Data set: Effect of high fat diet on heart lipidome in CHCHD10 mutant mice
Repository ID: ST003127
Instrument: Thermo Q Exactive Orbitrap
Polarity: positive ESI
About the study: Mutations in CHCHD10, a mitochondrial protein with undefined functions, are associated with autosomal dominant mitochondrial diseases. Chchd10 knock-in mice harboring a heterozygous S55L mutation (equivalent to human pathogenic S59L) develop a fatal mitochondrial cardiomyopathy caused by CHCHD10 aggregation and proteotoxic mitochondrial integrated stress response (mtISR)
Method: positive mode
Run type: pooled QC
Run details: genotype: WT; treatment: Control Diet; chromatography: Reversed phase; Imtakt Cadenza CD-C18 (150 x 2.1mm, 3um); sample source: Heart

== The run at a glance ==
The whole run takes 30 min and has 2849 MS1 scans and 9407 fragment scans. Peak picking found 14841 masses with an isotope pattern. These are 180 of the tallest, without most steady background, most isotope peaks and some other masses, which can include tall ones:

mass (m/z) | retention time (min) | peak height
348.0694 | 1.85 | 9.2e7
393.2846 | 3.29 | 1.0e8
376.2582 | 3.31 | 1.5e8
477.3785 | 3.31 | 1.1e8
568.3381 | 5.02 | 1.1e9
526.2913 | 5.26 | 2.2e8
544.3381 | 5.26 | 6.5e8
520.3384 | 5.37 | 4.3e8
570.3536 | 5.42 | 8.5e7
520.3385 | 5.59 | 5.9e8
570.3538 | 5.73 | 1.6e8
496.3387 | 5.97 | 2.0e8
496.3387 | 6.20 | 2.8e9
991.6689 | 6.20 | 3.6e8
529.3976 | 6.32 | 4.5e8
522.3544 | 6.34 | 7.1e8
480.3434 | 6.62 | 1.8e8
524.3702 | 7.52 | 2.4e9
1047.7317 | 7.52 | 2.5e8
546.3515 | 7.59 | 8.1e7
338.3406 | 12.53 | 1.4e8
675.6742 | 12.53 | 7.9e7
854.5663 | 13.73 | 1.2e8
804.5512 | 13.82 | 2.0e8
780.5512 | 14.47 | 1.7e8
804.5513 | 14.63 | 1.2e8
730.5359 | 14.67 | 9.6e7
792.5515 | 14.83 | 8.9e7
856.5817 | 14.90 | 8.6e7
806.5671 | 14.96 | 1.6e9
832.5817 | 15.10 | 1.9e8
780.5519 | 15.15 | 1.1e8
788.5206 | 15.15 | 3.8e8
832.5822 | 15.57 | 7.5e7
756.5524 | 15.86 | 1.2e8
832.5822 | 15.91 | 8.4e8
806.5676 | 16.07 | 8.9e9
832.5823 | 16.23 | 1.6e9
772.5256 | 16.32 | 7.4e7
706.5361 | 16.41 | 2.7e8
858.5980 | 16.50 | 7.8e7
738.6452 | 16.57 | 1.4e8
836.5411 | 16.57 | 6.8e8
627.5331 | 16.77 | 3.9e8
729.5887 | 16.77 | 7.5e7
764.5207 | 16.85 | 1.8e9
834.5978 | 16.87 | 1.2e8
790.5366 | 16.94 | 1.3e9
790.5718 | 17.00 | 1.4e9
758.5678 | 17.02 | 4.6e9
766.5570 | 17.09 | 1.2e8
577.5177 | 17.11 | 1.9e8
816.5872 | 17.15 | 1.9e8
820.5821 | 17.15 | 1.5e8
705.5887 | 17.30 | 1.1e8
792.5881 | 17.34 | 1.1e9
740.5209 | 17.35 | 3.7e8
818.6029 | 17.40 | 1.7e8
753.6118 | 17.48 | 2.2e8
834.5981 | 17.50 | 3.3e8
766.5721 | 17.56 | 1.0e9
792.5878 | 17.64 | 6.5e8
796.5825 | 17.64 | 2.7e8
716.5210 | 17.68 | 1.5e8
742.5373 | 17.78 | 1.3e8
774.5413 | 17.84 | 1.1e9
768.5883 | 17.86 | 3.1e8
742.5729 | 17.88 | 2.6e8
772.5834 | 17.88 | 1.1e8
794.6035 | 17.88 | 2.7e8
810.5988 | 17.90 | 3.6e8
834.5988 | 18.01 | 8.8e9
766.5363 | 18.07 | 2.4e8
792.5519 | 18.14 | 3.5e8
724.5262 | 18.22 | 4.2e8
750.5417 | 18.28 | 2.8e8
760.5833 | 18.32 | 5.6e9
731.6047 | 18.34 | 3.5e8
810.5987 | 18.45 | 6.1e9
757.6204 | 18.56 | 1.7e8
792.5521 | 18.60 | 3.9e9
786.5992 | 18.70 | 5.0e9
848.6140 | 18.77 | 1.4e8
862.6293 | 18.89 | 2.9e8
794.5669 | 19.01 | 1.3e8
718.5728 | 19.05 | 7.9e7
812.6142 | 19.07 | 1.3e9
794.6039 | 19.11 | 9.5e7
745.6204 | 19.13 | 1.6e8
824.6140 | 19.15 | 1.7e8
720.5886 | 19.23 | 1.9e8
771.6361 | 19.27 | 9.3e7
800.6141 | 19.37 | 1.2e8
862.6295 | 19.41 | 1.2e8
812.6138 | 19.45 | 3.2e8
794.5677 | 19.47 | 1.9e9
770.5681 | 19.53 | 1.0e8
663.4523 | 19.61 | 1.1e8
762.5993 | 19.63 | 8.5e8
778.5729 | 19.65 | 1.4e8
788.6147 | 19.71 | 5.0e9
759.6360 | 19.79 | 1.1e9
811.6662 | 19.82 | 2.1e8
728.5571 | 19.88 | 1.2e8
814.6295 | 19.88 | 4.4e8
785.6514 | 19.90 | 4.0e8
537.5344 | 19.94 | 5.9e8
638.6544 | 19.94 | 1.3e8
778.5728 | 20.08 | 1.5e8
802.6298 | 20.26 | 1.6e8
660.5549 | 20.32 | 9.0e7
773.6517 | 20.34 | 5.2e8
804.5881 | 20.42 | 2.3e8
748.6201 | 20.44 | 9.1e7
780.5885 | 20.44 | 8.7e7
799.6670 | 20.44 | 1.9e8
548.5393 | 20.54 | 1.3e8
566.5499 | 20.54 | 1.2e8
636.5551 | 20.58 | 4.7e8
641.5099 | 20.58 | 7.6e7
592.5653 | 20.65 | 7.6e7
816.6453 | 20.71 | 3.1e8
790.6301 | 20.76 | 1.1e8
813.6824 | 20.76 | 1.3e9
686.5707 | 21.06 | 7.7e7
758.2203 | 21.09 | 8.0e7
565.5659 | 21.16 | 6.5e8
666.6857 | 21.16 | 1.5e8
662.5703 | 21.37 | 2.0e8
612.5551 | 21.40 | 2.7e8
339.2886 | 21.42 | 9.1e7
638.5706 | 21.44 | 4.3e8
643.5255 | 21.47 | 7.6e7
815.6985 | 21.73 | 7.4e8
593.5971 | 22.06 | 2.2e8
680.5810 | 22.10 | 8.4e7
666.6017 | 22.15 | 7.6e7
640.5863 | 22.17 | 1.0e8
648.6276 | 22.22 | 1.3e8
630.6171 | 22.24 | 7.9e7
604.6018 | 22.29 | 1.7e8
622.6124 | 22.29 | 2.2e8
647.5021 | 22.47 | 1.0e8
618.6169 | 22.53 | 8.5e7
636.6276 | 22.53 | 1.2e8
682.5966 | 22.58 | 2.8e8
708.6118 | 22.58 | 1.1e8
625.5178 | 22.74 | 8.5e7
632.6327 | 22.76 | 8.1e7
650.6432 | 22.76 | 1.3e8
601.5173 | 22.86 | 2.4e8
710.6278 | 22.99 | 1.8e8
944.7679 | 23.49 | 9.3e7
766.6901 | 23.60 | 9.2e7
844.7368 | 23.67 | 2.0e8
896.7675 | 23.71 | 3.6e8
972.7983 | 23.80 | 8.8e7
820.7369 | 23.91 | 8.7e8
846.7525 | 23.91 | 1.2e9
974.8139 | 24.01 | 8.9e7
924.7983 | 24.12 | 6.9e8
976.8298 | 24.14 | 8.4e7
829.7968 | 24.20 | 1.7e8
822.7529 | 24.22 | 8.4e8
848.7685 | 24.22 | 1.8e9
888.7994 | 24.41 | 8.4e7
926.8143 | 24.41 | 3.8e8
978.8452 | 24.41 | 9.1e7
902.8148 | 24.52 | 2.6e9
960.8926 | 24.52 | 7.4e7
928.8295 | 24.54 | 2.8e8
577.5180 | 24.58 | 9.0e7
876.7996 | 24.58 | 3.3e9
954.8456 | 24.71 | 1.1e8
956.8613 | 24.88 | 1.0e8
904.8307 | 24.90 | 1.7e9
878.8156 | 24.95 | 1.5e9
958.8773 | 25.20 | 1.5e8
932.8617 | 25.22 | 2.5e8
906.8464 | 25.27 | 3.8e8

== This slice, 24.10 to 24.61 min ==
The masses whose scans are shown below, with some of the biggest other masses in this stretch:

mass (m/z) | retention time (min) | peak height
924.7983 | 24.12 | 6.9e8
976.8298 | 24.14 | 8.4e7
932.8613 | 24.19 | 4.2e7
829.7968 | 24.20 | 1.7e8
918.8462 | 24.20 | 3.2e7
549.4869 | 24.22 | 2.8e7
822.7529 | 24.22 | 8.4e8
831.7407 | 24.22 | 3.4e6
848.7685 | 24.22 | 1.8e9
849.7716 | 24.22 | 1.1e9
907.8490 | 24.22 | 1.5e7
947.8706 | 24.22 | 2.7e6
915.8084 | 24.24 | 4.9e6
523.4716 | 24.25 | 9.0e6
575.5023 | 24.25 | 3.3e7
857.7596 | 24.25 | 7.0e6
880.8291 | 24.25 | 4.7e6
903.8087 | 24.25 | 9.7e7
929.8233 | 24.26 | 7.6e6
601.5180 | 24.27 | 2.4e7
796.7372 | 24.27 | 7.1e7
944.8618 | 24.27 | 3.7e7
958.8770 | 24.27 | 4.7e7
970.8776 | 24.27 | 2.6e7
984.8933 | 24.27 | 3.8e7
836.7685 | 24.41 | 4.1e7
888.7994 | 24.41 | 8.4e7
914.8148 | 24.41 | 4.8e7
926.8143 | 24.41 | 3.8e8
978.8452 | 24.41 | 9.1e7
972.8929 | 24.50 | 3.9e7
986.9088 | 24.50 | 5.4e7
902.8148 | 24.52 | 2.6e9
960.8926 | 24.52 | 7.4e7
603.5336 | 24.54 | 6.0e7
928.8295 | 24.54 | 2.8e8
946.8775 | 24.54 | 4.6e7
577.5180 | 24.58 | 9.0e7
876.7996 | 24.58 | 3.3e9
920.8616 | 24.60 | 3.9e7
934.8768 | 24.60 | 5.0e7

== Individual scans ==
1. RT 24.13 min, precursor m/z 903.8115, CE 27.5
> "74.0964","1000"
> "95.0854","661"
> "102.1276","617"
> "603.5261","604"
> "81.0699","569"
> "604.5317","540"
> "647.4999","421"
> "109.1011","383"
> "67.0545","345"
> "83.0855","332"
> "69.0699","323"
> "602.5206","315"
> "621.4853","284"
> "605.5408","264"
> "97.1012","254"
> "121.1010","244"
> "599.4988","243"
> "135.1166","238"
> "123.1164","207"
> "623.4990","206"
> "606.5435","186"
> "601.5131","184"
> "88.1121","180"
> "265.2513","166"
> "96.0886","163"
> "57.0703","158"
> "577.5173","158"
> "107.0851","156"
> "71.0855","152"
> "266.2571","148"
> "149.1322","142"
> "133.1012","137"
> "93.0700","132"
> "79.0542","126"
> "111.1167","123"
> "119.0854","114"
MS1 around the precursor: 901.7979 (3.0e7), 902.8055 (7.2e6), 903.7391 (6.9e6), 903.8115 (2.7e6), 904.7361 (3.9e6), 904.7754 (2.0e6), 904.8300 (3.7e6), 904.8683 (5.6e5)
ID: The ion is C56H107N2O6+. Another ion of the same compound would help confirm this. Estimated probability 0.98.
Peak formulas, by exact mass: m/z 623.4990 C36H67N2O6+ | m/z 606.5435 C38H72NO4+ | m/z 601.5131 C34H69N2O6+ | m/z 599.4988 C34H67N2O6+ | m/z 577.5173 C37H69O4+ | m/z 265.2513 C18H33O+ | m/z 149.1322 C11H17+ | m/z 135.1166 C10H15+ | m/z 133.1012 C10H13+ | m/z 123.1164 C9H15+ | m/z 121.1010 C9H13+ | m/z 119.0854 C9H11+ | m/z 111.1167 C8H15+ | m/z 109.1011 C8H13+ | m/z 107.0851 C8H11+ | m/z 102.1276 C6H16N+ | m/z 97.1012 C7H13+ | m/z 95.0854 C7H11+ | m/z 93.0700 C7H9+ | m/z 88.1121 C5H14N+ | m/z 83.0855 C6H11+ | m/z 81.0699 C6H9+ | m/z 79.0542 C6H7+ | m/z 74.0964 C4H12N+ | m/z 71.0855 C5H11+ | m/z 69.0699 C5H9+ | m/z 67.0545 C5H7+ | m/z 57.0703 C4H9+

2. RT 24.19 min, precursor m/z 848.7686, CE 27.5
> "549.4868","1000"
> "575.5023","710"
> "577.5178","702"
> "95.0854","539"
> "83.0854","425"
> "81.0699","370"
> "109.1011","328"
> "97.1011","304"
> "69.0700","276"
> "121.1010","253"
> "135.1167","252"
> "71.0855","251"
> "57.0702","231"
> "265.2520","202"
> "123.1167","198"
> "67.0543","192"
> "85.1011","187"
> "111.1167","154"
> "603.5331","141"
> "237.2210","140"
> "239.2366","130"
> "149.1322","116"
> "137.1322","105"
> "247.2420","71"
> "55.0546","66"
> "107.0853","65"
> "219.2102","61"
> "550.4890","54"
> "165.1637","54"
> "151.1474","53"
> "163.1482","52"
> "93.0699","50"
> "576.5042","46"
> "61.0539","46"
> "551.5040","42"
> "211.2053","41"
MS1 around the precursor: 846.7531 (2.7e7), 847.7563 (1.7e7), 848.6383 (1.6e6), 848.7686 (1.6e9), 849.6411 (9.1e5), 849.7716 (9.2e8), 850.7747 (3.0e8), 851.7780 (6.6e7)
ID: Level 3: TG 50:2 | C53H98O6 | [M+NH4]+. Sum composition; the individual chains are not resolved.
Peak formulas, by exact mass: m/z 603.5331 C39H71O4+ | m/z 577.5178 C37H69O4+ | m/z 575.5023 C37H67O4+ | m/z 551.5040 C35H67O4+ | m/z 549.4868 C35H65O4+ | m/z 265.2520 C18H33O+ | m/z 247.2420 C18H31+ | m/z 239.2366 C16H31O+ | m/z 237.2210 C16H29O+ | m/z 219.2102 C16H27+ | m/z 211.2053 C14H27O+ | m/z 165.1637 C12H21+ | m/z 163.1482 C12H19+ | m/z 151.1474 C11H19+ | m/z 149.1322 C11H17+ | m/z 137.1322 C10H17+ | m/z 135.1167 C10H15+ | m/z 123.1167 C9H15+ | m/z 121.1010 C9H13+ | m/z 111.1167 C8H15+ | m/z 109.1011 C8H13+ | m/z 107.0853 C8H11+ | m/z 97.1011 C7H13+ | m/z 95.0854 C7H11+ | m/z 93.0699 C7H9+ | m/z 85.1011 C6H13+ | m/z 83.0854 C6H11+ | m/z 81.0699 C6H9+ | m/z 71.0855 C5H11+ | m/z 69.0700 C5H9+ | m/z 67.0543 C5H7+ | m/z 57.0702 C4H9+ | m/z 55.0546 C4H7+

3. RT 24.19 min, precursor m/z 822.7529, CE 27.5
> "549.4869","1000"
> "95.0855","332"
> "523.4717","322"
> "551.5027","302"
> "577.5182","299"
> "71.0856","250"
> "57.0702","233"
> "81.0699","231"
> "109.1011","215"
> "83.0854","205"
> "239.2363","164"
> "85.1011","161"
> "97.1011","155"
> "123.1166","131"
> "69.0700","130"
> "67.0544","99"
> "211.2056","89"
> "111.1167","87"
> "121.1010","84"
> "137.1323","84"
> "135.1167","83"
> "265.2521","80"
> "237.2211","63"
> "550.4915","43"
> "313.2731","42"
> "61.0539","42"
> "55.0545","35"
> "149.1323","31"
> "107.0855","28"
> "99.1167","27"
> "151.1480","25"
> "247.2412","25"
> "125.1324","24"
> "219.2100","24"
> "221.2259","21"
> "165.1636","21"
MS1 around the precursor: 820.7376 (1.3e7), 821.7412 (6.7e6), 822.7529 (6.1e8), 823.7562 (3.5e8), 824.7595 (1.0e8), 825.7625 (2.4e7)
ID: triacylglycerol; TG 48:1; C51H96O6; [M+NH4]+.
Peak formulas, by exact mass: m/z 577.5182 C37H69O4+ | m/z 551.5027 C35H67O4+ | m/z 549.4869 C35H65O4+ | m/z 523.4717 C33H63O4+ | m/z 313.2731 C19H37O3+ | m/z 265.2521 C18H33O+ | m/z 239.2363 C16H31O+ | m/z 237.2211 C16H29O+ | m/z 211.2056 C14H27O+ | m/z 137.1323 C10H17+ | m/z 135.1167 C10H15+ | m/z 123.1166 C9H15+ | m/z 121.1010 C9H13+ | m/z 111.1167 C8H15+ | m/z 109.1011 C8H13+ | m/z 97.1011 C7H13+ | m/z 95.0855 C7H11+ | m/z 85.1011 C6H13+ | m/z 83.0854 C6H11+ | m/z 81.0699 C6H9+ | m/z 71.0856 C5H11+ | m/z 69.0700 C5H9+ | m/z 67.0544 C5H7+ | m/z 57.0702 C4H9+

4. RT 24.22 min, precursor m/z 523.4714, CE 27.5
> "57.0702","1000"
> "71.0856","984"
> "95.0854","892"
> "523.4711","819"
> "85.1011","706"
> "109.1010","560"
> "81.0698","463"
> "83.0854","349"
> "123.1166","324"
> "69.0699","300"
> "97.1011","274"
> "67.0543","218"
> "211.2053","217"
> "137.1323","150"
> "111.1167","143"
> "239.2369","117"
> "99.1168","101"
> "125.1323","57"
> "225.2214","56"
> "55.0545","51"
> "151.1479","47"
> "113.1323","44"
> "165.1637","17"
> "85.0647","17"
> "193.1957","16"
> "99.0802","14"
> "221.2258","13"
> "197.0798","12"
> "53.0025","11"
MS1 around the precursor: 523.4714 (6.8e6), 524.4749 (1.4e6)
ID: Appears at about the same time as scan 3, which has this ion among its fragments, so it may be a piece broken off in the ion source. Going by this scan only: The ion is C33H63O4+. Estimated probability 1.00. Likely class: Glycerolipids.
Peak formulas, by exact mass: m/z 523.4711 C33H63O4+ (precursor) | m/z 239.2369 C16H31O+ | m/z 225.2214 C15H29O+ | m/z 211.2053 C14H27O+ | m/z 151.1479 C11H19+ | m/z 137.1323 C10H17+ | m/z 125.1323 C9H17+ | m/z 123.1166 C9H15+ | m/z 113.1323 C8H17+ | m/z 111.1167 C8H15+ | m/z 109.1010 C8H13+ | m/z 99.1168 C7H15+ | m/z 97.1011 C7H13+ | m/z 95.0854 C7H11+ | m/z 85.1011 C6H13+ | m/z 83.0854 C6H11+ | m/z 81.0698 C6H9+ | m/z 71.0856 C5H11+ | m/z 69.0699 C5H9+ | m/z 67.0543 C5H7+ | m/z 57.0702 C4H9+ | m/z 55.0545 C4H7+

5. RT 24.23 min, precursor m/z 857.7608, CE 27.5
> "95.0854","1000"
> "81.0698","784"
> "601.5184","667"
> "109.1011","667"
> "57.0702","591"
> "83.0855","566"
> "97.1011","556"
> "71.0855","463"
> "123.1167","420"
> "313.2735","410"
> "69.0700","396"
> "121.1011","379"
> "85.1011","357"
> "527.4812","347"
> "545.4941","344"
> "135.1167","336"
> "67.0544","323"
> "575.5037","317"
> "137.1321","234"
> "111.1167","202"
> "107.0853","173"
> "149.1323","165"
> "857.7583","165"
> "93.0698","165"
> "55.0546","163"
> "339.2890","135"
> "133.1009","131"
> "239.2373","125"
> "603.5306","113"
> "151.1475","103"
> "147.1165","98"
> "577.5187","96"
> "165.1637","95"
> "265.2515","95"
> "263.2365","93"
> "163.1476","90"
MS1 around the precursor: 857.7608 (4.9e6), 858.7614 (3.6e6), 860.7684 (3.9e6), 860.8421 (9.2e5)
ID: C55H101O6+; most likely C55H100O6 as [M+H]+. No structure assigned. Estimated probability 0.81.
Peak formulas, by exact mass: m/z 857.7583 C55H101O6+ (precursor) | m/z 601.5184 C39H69O4+ | m/z 577.5187 C37H69O4+ | m/z 575.5037 C37H67O4+ | m/z 545.4941 C36H65O3+ | m/z 527.4812 C36H63O2+ | m/z 339.2890 C21H39O3+ | m/z 313.2735 C19H37O3+ | m/z 265.2515 C18H33O+ | m/z 263.2365 C18H31O+ | m/z 239.2373 C16H31O+ | m/z 165.1637 C12H21+ | m/z 163.1476 C12H19+ | m/z 151.1475 C11H19+ | m/z 149.1323 C11H17+ | m/z 147.1165 C11H15+ | m/z 137.1321 C10H17+ | m/z 135.1167 C10H15+ | m/z 133.1009 C10H13+ | m/z 123.1167 C9H15+ | m/z 121.1011 C9H13+ | m/z 111.1167 C8H15+ | m/z 109.1011 C8H13+ | m/z 107.0853 C8H11+ | m/z 97.1011 C7H13+ | m/z 95.0854 C7H11+ | m/z 93.0698 C7H9+ | m/z 85.1011 C6H13+ | m/z 83.0855 C6H11+ | m/z 81.0698 C6H9+ | m/z 71.0855 C5H11+ | m/z 69.0700 C5H9+ | m/z 67.0544 C5H7+ | m/z 57.0702 C4H9+ | m/z 55.0546 C4H7+

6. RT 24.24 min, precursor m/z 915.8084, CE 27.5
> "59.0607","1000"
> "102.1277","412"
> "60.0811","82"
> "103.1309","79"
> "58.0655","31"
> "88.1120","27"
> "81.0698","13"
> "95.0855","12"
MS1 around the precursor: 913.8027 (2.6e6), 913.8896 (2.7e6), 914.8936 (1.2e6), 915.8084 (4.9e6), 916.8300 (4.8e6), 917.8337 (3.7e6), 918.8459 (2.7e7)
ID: Fragments with one fitting formula: 102.1277 C6H16N+, 60.0811 C3H10N+, 59.0607 C2H7N2+. Formula: undetermined. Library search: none.

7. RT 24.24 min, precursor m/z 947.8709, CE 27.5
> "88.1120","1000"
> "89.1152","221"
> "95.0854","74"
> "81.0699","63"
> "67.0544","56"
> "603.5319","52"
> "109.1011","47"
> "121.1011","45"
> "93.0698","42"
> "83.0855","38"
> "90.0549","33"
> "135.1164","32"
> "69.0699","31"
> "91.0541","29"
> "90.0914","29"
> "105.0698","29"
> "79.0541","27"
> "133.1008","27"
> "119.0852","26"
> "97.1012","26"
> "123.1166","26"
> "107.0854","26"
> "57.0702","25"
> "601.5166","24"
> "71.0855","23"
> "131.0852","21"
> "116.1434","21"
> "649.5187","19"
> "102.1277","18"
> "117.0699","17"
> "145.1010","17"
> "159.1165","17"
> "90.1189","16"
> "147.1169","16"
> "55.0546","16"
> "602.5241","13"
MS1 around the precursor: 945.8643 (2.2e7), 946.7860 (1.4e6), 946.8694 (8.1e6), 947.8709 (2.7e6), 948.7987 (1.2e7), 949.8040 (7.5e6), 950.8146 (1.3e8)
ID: Tentative composition C59H115N2O6+. Another ion of the same compound would help confirm this. Estimated probability 0.64.
Peak formulas, by exact mass: m/z 121.1011 C9H13+ | m/z 109.1011 C8H13+ | m/z 95.0854 C7H11+ | m/z 93.0698 C7H9+ | m/z 88.1120 C5H14N+ | m/z 81.0699 C6H9+ | m/z 67.0544 C5H7+

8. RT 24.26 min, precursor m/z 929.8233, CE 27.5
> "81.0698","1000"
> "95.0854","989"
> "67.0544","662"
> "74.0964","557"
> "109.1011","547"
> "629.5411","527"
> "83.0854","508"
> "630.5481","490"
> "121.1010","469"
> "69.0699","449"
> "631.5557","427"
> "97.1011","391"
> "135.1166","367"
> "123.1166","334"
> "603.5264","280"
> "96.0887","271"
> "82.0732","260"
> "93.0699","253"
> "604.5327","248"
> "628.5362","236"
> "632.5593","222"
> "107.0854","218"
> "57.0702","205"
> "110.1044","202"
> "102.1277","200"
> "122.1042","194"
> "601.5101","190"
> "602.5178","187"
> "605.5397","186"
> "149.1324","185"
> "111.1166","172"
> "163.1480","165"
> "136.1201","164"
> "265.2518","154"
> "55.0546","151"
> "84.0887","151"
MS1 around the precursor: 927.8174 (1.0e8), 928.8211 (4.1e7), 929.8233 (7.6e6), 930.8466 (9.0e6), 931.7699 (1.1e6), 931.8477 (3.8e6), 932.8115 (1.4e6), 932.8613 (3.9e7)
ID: Tentative composition C58H109N2O6+. Another ion of the same compound would help confirm this. Estimated probability 0.86.
Peak formulas, by exact mass: m/z 632.5593 C40H74NO4+ | m/z 265.2518 C18H33O+ | m/z 163.1480 C12H19+ | m/z 149.1324 C11H17+ | m/z 135.1166 C10H15+ | m/z 123.1166 C9H15+ | m/z 121.1010 C9H13+ | m/z 111.1166 C8H15+ | m/z 109.1011 C8H13+ | m/z 107.0854 C8H11+ | m/z 102.1277 C6H16N+ | m/z 97.1011 C7H13+ | m/z 95.0854 C7H11+ | m/z 93.0699 C7H9+ | m/z 83.0854 C6H11+ | m/z 81.0698 C6H9+ | m/z 74.0964 C4H12N+ | m/z 69.0699 C5H9+ | m/z 67.0544 C5H7+ | m/z 57.0702 C4H9+ | m/z 55.0546 C4H7+

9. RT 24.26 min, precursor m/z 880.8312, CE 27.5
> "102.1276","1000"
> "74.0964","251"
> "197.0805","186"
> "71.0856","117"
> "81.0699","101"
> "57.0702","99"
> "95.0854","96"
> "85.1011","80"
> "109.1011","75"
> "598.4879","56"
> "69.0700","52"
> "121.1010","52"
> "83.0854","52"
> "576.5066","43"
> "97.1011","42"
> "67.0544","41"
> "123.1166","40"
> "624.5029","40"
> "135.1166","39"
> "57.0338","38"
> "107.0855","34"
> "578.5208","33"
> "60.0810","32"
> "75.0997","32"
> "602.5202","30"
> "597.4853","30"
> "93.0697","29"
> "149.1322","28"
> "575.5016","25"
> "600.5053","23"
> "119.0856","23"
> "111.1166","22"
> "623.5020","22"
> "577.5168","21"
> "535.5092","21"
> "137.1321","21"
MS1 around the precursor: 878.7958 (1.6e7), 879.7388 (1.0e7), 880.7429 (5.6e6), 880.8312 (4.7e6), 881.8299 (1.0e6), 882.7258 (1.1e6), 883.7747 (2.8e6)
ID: Tentative composition C55H110NO6+. Estimated probability 0.85. Likely class: Glycerolipids. The spectrum may be mixed.
Peak formulas, by exact mass: m/z 197.0805 C10H13O4+ | m/z 123.1166 C9H15+ | m/z 121.1010 C9H13+ | m/z 109.1011 C8H13+ | m/z 97.1011 C7H13+ | m/z 95.0854 C7H11+ | m/z 85.1011 C6H13+ | m/z 83.0854 C6H11+ | m/z 81.0699 C6H9+ | m/z 71.0856 C5H11+ | m/z 69.0700 C5H9+ | m/z 67.0544 C5H7+ | m/z 57.0702 C4H9+

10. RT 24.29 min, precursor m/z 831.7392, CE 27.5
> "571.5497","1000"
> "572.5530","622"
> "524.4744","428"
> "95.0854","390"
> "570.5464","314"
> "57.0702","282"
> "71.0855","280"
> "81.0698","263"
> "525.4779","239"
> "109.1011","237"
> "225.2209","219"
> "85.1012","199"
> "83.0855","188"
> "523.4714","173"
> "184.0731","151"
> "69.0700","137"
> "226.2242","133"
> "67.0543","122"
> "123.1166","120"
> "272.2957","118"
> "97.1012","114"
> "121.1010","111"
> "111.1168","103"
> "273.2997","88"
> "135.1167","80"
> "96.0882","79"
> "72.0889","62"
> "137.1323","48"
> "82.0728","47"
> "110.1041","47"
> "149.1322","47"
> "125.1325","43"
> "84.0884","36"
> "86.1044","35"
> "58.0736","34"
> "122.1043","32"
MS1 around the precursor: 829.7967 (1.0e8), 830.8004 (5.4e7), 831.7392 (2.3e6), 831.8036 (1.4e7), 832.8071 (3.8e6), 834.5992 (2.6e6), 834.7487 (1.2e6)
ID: Tentative composition C53H99O6+. Another ion of the same compound would help confirm this. Estimated probability 0.69. The spectrum may be mixed.
Peak formulas, by exact mass: m/z 572.5530 C39H72O2+• | m/z 523.4714 C33H63O4+ | m/z 225.2209 C15H29O+ | m/z 149.1322 C11H17+ | m/z 137.1323 C10H17+ | m/z 135.1167 C10H15+ | m/z 125.1325 C9H17+ | m/z 123.1166 C9H15+ | m/z 121.1010 C9H13+ | m/z 111.1168 C8H15+ | m/z 109.1011 C8H13+ | m/z 97.1012 C7H13+ | m/z 95.0854 C7H11+ | m/z 85.1012 C6H13+ | m/z 83.0855 C6H11+ | m/z 81.0698 C6H9+ | m/z 71.0855 C5H11+ | m/z 69.0700 C5H9+ | m/z 67.0543 C5H7+ | m/z 57.0702 C4H9+

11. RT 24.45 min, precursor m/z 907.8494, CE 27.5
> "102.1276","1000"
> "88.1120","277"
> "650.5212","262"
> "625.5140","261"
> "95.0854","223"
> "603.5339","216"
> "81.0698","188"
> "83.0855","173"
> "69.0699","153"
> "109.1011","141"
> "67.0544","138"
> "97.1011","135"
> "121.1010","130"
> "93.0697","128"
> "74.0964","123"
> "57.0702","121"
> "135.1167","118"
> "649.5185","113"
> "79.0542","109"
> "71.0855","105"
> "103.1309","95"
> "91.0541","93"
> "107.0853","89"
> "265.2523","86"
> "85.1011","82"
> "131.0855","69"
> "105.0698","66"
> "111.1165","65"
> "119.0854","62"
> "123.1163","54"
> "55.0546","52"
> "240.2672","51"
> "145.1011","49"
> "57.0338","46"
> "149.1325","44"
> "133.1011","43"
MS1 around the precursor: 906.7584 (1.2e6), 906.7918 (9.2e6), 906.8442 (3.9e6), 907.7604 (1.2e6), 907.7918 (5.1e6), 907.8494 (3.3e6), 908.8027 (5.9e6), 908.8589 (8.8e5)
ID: Tentative composition C57H112NO6+. What was isolated is the M+1 isotope of that ion. Estimated probability 0.82. The spectrum may be mixed.

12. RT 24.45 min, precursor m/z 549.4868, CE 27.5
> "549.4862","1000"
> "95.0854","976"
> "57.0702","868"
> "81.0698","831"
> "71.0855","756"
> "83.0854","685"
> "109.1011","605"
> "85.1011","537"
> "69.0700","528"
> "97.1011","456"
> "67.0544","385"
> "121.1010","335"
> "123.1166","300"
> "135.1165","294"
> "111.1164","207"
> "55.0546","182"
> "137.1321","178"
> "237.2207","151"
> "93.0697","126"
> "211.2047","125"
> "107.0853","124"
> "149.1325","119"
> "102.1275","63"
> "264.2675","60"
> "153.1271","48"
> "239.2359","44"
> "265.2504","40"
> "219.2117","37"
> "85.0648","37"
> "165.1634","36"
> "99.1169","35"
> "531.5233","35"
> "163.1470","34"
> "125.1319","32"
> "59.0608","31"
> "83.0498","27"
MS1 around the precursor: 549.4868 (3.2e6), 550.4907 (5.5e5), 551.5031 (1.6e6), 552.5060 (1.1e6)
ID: This mass peaks at the same time as that of scan 2, whose fragments include this mass, so it may be a piece formed before the scan. From this scan alone: The ion is C35H65O4+. Estimated probability 1.00. Likely class: Glycerolipids.
Peak formulas, by exact mass: m/z 549.4862 C35H65O4+ (precursor) | m/z 239.2359 C16H31O+ | m/z 237.2207 C16H29O+ | m/z 211.2047 C14H27O+ | m/z 153.1271 C10H17O+ | m/z 149.1325 C11H17+ | m/z 137.1321 C10H17+ | m/z 135.1165 C10H15+ | m/z 123.1166 C9H15+ | m/z 121.1010 C9H13+ | m/z 111.1164 C8H15+ | m/z 109.1011 C8H13+ | m/z 107.0853 C8H11+ | m/z 97.1011 C7H13+ | m/z 95.0854 C7H11+ | m/z 93.0697 C7H9+ | m/z 85.1011 C6H13+ | m/z 83.0854 C6H11+ | m/z 81.0698 C6H9+ | m/z 71.0855 C5H11+ | m/z 69.0700 C5H9+ | m/z 67.0544 C5H7+ | m/z 57.0702 C4H9+ | m/z 55.0546 C4H7+

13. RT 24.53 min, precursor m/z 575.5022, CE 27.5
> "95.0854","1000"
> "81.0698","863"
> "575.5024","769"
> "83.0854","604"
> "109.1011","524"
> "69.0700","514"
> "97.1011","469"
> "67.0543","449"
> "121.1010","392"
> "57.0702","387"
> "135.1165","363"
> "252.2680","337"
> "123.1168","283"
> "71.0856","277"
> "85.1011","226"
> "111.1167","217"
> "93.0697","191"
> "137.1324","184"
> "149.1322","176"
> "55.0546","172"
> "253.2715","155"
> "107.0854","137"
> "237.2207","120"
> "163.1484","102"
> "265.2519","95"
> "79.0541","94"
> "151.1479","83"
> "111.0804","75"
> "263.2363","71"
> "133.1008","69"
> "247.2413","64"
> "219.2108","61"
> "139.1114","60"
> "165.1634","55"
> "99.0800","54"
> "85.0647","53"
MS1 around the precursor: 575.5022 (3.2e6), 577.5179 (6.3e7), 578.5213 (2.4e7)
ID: The ion is C37H67O4+. Estimated probability 0.99.
Peak formulas, by exact mass: m/z 575.5024 C37H67O4+ (precursor) | m/z 265.2519 C18H33O+ | m/z 263.2363 C18H31O+ | m/z 247.2413 C18H31+ | m/z 237.2207 C16H29O+ | m/z 219.2108 C16H27+ | m/z 165.1634 C12H21+ | m/z 163.1484 C12H19+ | m/z 151.1479 C11H19+ | m/z 149.1322 C11H17+ | m/z 139.1114 C9H15O+ | m/z 137.1324 C10H17+ | m/z 135.1165 C10H15+ | m/z 133.1008 C10H13+ | m/z 123.1168 C9H15+ | m/z 121.1010 C9H13+ | m/z 111.1167 C8H15+ | m/z 111.0804 C7H11O+ | m/z 109.1011 C8H13+ | m/z 107.0854 C8H11+ | m/z 99.0800 C6H11O+ | m/z 97.1011 C7H13+ | m/z 95.0854 C7H11+ | m/z 93.0697 C7H9+ | m/z 85.1011 C6H13+ | m/z 85.0647 C5H9O+ | m/z 83.0854 C6H11+ | m/z 81.0698 C6H9+ | m/z 79.0541 C6H7+ | m/z 71.0856 C5H11+ | m/z 69.0700 C5H9+ | m/z 67.0543 C5H7+ | m/z 57.0702 C4H9+ | m/z 55.0546 C4H7+

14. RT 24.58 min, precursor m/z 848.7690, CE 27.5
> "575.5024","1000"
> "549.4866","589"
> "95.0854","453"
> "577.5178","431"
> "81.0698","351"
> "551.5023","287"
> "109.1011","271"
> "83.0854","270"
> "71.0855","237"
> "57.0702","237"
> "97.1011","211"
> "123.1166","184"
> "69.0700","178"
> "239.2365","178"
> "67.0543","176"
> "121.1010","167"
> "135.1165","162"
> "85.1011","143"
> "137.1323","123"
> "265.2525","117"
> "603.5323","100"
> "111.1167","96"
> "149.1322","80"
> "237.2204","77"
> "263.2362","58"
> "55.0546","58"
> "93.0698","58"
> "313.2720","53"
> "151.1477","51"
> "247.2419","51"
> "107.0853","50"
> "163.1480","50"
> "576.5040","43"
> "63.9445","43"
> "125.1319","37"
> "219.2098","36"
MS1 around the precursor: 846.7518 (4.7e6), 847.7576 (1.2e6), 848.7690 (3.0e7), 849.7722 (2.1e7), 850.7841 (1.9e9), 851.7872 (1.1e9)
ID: Level 3: TG 50:2 | C53H98O6 | [M+NH4]+.
Peak formulas, by exact mass: m/z 603.5323 C39H71O4+ | m/z 577.5178 C37H69O4+ | m/z 575.5024 C37H67O4+ | m/z 551.5023 C35H67O4+ | m/z 549.4866 C35H65O4+ | m/z 265.2525 C18H33O+ | m/z 263.2362 C18H31O+ | m/z 247.2419 C18H31+ | m/z 239.2365 C16H31O+ | m/z 237.2204 C16H29O+ | m/z 163.1480 C12H19+ | m/z 151.1477 C11H19+ | m/z 149.1322 C11H17+ | m/z 137.1323 C10H17+ | m/z 135.1165 C10H15+ | m/z 123.1166 C9H15+ | m/z 121.1010 C9H13+ | m/z 111.1167 C8H15+ | m/z 109.1011 C8H13+ | m/z 107.0853 C8H11+ | m/z 97.1011 C7H13+ | m/z 95.0854 C7H11+ | m/z 93.0698 C7H9+ | m/z 85.1011 C6H13+ | m/z 83.0854 C6H11+ | m/z 81.0698 C6H9+ | m/z 71.0855 C5H11+ | m/z 69.0700 C5H9+ | m/z 67.0543 C5H7+ | m/z 57.0702 C4H9+ | m/z 55.0546 C4H7+

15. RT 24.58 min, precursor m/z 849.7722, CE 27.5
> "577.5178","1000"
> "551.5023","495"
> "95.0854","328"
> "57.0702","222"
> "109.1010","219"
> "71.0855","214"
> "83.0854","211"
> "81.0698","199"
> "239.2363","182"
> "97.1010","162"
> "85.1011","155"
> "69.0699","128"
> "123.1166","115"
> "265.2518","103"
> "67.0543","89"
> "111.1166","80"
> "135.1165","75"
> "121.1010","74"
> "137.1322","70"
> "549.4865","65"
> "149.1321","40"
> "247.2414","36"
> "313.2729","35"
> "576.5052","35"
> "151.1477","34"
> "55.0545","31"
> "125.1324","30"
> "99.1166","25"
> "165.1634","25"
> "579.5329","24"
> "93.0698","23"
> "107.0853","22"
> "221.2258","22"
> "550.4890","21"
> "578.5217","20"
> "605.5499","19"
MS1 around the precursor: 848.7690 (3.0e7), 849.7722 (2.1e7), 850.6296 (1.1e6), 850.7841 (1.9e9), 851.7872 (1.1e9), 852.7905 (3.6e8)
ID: Tentative composition C53H102NO6+.

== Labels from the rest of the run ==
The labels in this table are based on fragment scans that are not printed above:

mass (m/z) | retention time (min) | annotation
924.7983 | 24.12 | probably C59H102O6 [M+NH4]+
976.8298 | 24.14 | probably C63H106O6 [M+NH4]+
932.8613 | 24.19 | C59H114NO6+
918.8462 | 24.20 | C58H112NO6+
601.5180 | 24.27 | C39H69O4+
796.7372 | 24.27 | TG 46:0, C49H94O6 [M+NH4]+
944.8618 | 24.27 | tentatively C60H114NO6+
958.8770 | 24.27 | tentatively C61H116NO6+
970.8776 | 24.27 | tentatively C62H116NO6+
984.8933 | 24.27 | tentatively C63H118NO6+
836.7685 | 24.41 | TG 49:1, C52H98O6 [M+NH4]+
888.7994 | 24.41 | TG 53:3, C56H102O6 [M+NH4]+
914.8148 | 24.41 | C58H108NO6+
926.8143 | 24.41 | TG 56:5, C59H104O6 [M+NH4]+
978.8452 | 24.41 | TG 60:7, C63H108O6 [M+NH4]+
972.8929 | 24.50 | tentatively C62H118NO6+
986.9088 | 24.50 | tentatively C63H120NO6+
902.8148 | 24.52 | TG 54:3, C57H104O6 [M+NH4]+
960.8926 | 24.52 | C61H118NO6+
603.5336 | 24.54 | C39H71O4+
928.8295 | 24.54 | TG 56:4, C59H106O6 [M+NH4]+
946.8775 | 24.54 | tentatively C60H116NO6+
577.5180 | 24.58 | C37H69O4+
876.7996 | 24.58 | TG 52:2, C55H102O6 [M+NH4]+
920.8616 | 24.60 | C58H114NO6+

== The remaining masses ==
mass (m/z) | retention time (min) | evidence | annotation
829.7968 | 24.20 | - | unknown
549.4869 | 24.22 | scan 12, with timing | C35H65O4+, probably an in-source fragment of the molecule that gives 848.7685 (TG 50:2)
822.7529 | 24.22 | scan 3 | TG 48:1, C51H96O6 [M+NH4]+
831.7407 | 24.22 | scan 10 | tentatively C53H99O6+ (the spectrum may be mixed)
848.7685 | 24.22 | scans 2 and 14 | TG 50:2, C53H98O6 [M+NH4]+
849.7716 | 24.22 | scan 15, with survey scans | probably an isotope peak of 848.7685
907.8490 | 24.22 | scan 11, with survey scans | probably an isotope peak of 906.8459
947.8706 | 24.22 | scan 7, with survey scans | probably an isotope peak of 944.8618, and not the ion that its scan alone suggests
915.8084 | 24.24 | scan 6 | unknown
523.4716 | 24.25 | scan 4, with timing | C33H63O4+, probably an in-source fragment of the molecule that gives 822.7529 (TG 48:1)
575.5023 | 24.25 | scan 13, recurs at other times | C37H67O4+ (perhaps background, or a peak's tail)
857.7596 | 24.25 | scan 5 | probably C55H100O6 [M+H]+
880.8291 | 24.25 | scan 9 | tentatively C55H110NO6+ (the spectrum may be mixed)
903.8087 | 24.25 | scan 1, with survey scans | probably an isotope peak of 900.7991, and not the ion that its scan alone suggests
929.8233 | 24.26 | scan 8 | tentatively C58H109N2O6+
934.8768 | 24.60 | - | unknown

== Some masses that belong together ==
- At 24.22 min, 2 masses probably come from one molecule, TG 50:2 (C53H98O6): 848.7685 [M+NH4]+ and 549.4869 fragment.
- At 24.22 min, 2 masses probably come from one molecule, TG 48:1 (C51H96O6): 822.7529 [M+NH4]+ and 523.4716 fragment.